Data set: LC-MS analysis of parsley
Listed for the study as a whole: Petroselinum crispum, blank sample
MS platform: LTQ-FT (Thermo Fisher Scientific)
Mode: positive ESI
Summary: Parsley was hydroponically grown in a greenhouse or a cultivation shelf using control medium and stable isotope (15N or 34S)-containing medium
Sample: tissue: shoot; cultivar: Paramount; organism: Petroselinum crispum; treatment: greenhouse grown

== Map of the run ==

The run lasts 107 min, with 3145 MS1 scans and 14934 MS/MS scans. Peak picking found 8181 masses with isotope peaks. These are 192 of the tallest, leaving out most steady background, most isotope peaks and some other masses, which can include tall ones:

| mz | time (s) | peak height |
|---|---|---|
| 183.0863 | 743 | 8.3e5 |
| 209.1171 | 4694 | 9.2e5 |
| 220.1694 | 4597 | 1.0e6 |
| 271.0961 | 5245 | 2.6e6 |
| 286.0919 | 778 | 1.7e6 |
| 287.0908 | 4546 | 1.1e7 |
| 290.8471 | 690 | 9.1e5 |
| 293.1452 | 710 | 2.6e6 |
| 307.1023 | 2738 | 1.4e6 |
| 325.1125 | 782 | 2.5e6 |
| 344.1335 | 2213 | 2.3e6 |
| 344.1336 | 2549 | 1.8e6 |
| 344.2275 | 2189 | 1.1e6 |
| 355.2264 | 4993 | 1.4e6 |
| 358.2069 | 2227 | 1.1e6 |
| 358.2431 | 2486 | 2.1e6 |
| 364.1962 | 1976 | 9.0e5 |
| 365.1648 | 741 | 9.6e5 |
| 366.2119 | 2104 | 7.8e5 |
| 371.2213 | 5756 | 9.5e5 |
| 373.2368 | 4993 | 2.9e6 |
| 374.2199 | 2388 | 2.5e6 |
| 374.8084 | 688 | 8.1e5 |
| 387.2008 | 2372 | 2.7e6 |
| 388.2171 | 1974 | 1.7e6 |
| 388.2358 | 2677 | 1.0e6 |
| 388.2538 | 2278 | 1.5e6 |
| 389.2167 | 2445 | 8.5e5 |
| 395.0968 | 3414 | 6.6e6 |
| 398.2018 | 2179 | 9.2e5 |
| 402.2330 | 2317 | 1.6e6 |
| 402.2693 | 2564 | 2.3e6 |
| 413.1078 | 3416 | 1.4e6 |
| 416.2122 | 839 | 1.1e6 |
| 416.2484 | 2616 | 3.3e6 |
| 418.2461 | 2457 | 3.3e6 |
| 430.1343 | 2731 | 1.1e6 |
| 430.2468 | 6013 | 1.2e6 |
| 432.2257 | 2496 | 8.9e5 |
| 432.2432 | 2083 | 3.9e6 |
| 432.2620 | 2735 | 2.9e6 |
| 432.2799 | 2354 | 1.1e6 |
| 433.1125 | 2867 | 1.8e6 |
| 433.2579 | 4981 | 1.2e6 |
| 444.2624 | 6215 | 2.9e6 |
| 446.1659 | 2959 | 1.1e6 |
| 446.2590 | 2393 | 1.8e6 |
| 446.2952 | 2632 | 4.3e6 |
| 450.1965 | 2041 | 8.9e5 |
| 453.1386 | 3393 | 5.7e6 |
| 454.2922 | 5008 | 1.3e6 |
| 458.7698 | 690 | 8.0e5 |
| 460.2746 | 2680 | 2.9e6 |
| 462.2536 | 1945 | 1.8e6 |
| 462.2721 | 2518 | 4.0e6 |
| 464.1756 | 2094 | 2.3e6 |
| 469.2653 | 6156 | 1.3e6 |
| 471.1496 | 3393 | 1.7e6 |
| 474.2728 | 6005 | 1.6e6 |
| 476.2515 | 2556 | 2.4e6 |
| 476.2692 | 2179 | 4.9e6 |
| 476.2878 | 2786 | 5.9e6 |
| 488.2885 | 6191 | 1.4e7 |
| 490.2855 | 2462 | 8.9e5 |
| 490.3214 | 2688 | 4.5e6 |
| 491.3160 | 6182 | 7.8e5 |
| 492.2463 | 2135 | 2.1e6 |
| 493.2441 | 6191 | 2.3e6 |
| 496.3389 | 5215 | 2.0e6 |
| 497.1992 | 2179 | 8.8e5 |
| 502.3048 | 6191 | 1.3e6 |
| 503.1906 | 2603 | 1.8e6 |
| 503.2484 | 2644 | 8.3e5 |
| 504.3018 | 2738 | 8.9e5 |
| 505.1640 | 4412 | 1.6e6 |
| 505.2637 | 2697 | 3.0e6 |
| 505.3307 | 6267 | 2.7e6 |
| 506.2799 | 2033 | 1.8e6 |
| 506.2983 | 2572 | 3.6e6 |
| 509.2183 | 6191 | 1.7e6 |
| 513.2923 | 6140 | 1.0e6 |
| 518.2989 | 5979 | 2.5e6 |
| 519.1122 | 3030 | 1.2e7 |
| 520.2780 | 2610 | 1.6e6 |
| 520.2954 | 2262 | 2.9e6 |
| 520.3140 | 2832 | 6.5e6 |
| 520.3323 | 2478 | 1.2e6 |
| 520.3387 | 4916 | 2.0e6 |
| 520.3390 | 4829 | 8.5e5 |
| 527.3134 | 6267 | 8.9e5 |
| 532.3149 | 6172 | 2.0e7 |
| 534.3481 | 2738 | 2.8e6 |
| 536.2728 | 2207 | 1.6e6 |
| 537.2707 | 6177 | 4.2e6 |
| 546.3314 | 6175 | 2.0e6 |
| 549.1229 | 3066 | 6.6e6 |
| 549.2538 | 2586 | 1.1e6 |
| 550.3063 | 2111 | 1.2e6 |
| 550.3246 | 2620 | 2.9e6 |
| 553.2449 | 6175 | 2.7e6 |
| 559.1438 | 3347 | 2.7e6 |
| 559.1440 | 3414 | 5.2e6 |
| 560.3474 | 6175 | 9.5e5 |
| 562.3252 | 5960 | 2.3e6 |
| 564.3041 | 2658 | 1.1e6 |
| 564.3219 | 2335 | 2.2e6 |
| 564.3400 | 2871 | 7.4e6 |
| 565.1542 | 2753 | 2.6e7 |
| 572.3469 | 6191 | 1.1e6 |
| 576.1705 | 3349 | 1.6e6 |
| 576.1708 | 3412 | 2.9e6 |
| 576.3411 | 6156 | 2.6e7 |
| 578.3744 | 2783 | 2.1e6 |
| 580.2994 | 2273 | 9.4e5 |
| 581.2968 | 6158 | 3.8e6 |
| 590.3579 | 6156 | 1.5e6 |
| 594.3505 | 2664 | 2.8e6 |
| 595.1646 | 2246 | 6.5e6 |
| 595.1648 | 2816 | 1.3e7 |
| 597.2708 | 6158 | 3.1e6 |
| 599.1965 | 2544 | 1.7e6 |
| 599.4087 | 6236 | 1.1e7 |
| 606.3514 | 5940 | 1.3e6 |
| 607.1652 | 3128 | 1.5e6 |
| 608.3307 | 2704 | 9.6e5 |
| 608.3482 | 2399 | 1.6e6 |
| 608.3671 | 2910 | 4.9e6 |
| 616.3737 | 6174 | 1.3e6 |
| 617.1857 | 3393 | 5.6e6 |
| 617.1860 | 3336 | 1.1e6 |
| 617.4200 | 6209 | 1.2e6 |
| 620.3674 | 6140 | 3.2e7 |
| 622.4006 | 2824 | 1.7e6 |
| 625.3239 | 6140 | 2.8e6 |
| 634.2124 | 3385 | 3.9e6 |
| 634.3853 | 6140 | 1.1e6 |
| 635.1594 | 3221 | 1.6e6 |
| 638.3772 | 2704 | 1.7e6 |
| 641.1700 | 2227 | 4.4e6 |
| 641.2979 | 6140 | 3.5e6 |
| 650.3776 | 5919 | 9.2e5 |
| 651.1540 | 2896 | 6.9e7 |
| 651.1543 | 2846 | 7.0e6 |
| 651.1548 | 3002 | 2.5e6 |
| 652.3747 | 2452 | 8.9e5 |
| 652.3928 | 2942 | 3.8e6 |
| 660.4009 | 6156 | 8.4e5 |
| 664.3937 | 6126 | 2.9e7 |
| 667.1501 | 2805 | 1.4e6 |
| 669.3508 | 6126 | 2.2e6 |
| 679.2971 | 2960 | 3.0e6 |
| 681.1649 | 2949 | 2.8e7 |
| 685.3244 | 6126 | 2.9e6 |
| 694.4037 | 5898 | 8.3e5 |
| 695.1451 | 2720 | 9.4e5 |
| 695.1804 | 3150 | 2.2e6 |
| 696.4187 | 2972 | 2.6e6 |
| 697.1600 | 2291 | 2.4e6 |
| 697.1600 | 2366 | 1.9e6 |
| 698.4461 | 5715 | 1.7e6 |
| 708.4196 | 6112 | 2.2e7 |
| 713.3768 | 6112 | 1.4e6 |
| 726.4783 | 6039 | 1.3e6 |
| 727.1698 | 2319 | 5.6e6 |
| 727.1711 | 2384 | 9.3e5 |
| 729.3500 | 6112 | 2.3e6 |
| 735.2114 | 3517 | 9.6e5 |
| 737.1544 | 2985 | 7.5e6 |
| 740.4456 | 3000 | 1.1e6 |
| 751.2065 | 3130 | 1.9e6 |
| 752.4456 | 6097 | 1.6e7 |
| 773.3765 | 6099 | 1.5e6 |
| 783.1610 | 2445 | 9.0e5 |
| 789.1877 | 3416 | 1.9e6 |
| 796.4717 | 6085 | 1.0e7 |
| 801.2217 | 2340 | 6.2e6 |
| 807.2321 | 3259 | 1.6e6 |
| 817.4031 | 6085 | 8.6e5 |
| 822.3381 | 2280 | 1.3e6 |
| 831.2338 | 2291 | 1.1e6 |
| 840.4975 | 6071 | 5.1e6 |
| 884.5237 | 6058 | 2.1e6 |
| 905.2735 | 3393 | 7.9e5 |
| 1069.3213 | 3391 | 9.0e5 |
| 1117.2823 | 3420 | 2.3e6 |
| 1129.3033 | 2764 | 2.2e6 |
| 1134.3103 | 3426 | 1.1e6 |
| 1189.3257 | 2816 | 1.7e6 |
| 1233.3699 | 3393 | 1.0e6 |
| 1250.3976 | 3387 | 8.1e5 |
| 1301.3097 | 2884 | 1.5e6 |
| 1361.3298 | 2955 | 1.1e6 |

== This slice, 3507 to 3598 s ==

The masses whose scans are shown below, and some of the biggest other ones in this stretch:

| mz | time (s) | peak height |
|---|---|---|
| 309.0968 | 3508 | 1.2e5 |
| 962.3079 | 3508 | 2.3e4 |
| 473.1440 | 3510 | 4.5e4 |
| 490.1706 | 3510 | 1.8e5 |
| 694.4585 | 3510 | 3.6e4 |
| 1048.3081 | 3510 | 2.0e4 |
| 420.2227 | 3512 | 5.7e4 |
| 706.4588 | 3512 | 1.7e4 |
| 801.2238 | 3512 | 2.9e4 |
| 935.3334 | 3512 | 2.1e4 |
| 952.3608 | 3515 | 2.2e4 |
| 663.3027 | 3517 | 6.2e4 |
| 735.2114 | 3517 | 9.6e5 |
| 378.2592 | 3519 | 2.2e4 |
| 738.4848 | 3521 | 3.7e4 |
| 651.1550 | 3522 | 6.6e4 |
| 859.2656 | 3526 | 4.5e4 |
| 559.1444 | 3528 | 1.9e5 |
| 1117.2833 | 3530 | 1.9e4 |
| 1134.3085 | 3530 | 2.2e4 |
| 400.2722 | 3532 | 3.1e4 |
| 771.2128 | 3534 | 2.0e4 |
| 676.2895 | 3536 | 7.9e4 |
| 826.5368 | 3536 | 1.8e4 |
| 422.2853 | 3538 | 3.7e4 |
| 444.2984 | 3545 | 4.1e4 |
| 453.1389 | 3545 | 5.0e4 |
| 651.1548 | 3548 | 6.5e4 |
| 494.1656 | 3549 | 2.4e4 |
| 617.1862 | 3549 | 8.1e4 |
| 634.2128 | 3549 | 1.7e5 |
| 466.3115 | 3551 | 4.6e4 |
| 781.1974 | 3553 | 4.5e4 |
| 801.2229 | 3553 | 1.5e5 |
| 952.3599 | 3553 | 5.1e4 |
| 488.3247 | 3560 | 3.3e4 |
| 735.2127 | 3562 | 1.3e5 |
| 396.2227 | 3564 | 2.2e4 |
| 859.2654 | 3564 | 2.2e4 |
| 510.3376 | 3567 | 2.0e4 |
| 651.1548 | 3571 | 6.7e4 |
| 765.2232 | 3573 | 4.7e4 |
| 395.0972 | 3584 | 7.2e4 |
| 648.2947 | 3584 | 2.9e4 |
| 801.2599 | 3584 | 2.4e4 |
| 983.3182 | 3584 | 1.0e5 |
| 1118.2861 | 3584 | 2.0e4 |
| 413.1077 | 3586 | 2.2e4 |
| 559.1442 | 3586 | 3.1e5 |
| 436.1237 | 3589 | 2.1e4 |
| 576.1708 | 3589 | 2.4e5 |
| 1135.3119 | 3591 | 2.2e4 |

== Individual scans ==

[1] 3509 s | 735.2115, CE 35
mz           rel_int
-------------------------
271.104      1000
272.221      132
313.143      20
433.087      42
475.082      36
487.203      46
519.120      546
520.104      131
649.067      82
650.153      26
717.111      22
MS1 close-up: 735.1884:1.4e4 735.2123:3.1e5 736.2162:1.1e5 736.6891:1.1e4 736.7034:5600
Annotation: Ranked ion formulas (unconfirmed): C28H40N4O17P+ 0.12.

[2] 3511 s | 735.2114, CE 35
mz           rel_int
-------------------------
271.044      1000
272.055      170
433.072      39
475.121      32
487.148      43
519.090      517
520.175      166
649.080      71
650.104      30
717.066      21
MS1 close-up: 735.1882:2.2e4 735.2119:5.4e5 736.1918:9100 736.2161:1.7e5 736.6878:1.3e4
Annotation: Ranked ion formulas (unconfirmed): C28H40N4O17P+ 0.17.

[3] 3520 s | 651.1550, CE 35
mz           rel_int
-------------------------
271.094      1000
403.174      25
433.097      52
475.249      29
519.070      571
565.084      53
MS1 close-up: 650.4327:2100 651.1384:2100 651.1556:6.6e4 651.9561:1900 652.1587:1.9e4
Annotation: The ion is C29H31O17+. A better scan would help confirm this.

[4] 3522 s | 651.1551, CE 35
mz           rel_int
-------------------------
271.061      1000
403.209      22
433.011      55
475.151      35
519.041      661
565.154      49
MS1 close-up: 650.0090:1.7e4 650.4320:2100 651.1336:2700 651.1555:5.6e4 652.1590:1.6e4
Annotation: The ion is C29H31O17+. A better scan would help confirm this.
Peaks: m/z 565.154 C26H29O14+ (loss of C3H2O3); m/z 519.041 C22H15O15+; m/z 271.061 C15H11O5+

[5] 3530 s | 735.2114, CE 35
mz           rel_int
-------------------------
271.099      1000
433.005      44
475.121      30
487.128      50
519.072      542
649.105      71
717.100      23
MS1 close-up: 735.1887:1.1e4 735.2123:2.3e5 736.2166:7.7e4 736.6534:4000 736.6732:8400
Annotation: Ranked ion formulas (unconfirmed): C28H40N4O17P+ 0.09.

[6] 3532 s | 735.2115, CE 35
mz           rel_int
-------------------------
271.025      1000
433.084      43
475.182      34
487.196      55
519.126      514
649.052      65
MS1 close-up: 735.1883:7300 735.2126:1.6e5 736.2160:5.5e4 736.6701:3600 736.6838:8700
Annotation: Ranked ion formulas (unconfirmed): C28H40N4O17P+ 0.20.

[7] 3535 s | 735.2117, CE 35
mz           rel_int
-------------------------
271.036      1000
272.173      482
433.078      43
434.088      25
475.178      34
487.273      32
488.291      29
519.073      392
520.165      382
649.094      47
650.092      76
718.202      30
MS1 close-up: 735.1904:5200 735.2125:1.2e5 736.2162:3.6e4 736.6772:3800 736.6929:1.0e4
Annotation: Ranked ion formulas (unconfirmed): C28H40N4O17P+ 0.10.

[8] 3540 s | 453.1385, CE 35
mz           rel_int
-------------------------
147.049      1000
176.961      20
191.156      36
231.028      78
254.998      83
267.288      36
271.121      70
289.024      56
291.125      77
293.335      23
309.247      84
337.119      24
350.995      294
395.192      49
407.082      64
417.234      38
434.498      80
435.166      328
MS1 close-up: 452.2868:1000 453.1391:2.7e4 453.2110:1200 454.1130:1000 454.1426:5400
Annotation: Ion formula probably C21H25O11+.

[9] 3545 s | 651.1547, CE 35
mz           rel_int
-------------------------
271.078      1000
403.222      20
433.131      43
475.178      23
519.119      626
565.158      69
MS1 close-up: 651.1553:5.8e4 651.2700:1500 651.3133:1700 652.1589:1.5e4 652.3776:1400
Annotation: The ion is C29H31O17+. A better scan would help confirm this.

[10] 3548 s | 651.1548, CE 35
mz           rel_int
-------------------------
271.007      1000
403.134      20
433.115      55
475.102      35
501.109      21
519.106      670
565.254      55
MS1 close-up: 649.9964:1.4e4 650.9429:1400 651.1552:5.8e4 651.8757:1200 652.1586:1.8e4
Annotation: The ion is C29H31O17+. A better scan would help confirm this.

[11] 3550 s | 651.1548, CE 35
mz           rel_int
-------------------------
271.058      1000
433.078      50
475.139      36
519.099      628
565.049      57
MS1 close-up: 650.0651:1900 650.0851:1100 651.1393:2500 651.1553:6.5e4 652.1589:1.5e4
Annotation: The ion is C29H31O17+. A better scan would help confirm this.

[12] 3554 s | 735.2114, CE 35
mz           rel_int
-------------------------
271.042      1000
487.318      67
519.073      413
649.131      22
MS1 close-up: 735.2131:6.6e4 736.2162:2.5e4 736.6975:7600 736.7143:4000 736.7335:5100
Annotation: Ion formula probably C32H40NaO18+.
Peaks: m/z 519.073 C21H20NaO14+; m/z 271.042 C9H12NaO8+

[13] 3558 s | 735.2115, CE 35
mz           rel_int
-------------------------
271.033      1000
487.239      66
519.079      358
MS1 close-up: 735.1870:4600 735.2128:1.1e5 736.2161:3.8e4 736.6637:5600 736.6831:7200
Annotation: Ranked ion formulas (unconfirmed): C28H40N4O17P+ 0.10.

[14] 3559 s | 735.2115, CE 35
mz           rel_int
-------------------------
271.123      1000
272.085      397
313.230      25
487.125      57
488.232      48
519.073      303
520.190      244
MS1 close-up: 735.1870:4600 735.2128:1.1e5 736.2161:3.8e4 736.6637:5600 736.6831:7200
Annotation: Ranked ion formulas (unconfirmed): C28H40N4O17P+ 0.09.

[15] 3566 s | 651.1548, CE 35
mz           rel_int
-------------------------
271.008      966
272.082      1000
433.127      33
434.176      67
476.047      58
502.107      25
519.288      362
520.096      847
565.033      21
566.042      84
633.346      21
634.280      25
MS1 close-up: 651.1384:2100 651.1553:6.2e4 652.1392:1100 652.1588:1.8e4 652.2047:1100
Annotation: The ion is C29H31O17+. A better scan would help confirm this.

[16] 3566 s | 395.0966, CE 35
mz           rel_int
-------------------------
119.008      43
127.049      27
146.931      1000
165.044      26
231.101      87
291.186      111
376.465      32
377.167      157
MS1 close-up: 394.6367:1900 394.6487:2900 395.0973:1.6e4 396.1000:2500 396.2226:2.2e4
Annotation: The ion is C18H19O10+. A better scan would help confirm this. Much of the strong signal is not assigned to this ion.

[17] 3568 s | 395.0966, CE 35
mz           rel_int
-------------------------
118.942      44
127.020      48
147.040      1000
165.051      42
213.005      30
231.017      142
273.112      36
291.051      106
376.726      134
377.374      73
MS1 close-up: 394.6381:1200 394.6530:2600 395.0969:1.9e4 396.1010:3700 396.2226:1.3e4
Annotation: The ion is C18H19O10+. A better scan would help confirm this. Much of the strong signal is not assigned to this ion.

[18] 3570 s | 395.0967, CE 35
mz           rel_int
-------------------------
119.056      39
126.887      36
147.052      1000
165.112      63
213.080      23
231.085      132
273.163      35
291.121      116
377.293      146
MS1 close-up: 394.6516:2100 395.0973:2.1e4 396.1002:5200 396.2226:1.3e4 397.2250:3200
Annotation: The ion is C18H19O10+. A better scan would help confirm this. Much of the strong signal is not assigned to this ion.

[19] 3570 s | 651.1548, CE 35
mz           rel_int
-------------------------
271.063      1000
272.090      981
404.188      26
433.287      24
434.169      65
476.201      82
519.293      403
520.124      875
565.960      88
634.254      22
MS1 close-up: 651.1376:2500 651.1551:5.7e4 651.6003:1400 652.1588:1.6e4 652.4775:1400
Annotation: The ion is C29H31O17+. A better scan would help confirm this.

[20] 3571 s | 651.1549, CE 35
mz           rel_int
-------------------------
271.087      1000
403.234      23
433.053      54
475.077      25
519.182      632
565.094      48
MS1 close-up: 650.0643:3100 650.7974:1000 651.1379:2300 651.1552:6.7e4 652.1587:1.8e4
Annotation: The ion is C29H31O17+. A better scan would help confirm this. Much of the strong signal is not assigned to this ion.

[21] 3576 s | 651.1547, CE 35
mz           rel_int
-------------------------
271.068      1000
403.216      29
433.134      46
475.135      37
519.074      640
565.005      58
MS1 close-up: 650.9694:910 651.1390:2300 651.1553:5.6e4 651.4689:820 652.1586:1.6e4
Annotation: The ion is C29H31O17+. A better scan would help confirm this.

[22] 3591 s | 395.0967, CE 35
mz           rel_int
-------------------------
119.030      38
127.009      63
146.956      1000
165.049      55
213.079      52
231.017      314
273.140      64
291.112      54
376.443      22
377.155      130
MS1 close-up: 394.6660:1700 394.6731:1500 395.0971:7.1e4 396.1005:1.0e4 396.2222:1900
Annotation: The ion is C18H19O10+. A better scan would help confirm this. Much of the strong signal is not assigned to this ion.

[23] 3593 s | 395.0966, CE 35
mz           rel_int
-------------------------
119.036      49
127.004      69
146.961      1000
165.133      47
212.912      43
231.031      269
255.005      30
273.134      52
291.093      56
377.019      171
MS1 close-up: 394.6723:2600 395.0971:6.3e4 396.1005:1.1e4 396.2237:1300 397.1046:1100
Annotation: The ion is C18H19O10+. A better scan would help confirm this. Much of the strong signal is not assigned to this ion.

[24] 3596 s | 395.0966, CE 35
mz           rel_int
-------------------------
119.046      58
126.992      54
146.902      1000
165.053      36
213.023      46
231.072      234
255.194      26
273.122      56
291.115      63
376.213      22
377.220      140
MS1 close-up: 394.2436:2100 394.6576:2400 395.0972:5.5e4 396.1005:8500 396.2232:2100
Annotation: The ion is C18H19O10+. A better scan would help confirm this. Much of the strong signal is not assigned to this ion.

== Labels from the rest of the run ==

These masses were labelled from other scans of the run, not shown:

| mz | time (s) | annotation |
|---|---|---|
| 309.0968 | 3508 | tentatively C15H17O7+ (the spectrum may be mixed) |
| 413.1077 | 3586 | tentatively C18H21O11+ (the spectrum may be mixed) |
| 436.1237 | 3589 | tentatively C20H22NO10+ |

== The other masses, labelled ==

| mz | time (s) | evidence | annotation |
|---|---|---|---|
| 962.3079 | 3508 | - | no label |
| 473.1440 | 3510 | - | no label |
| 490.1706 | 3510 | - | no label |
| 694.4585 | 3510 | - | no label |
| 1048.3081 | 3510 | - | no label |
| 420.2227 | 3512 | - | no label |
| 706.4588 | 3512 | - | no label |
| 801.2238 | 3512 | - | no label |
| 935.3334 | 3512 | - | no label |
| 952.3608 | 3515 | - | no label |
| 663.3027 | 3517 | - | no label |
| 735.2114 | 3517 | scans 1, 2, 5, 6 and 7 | no label |
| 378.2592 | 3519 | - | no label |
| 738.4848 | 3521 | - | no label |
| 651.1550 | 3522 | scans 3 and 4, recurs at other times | probably C29H31O17+ (perhaps background, or a peak's tail) |
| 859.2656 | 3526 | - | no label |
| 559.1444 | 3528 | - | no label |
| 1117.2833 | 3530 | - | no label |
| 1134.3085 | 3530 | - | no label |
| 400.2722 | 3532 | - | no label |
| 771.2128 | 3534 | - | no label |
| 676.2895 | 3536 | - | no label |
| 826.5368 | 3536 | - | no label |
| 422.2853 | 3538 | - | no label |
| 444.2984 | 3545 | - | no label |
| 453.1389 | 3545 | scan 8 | tentatively C21H25O11+ |
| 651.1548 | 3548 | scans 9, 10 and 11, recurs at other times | probably C29H31O17+ (perhaps background, or a peak's tail) |
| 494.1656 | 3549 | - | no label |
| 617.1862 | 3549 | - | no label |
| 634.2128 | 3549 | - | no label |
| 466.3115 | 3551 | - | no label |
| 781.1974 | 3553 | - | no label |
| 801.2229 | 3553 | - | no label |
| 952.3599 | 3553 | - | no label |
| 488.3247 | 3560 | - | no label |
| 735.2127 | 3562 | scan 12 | tentatively C32H40NaO18+ |
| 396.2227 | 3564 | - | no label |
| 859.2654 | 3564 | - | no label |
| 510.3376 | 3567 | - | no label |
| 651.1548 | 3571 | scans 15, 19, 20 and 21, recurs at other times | probably C29H31O17+ (perhaps background, or a peak's tail) |
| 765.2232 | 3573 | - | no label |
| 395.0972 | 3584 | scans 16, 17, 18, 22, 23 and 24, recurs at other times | probably C18H19O10+ (the spectrum may be mixed) (perhaps background, or a peak's tail) |
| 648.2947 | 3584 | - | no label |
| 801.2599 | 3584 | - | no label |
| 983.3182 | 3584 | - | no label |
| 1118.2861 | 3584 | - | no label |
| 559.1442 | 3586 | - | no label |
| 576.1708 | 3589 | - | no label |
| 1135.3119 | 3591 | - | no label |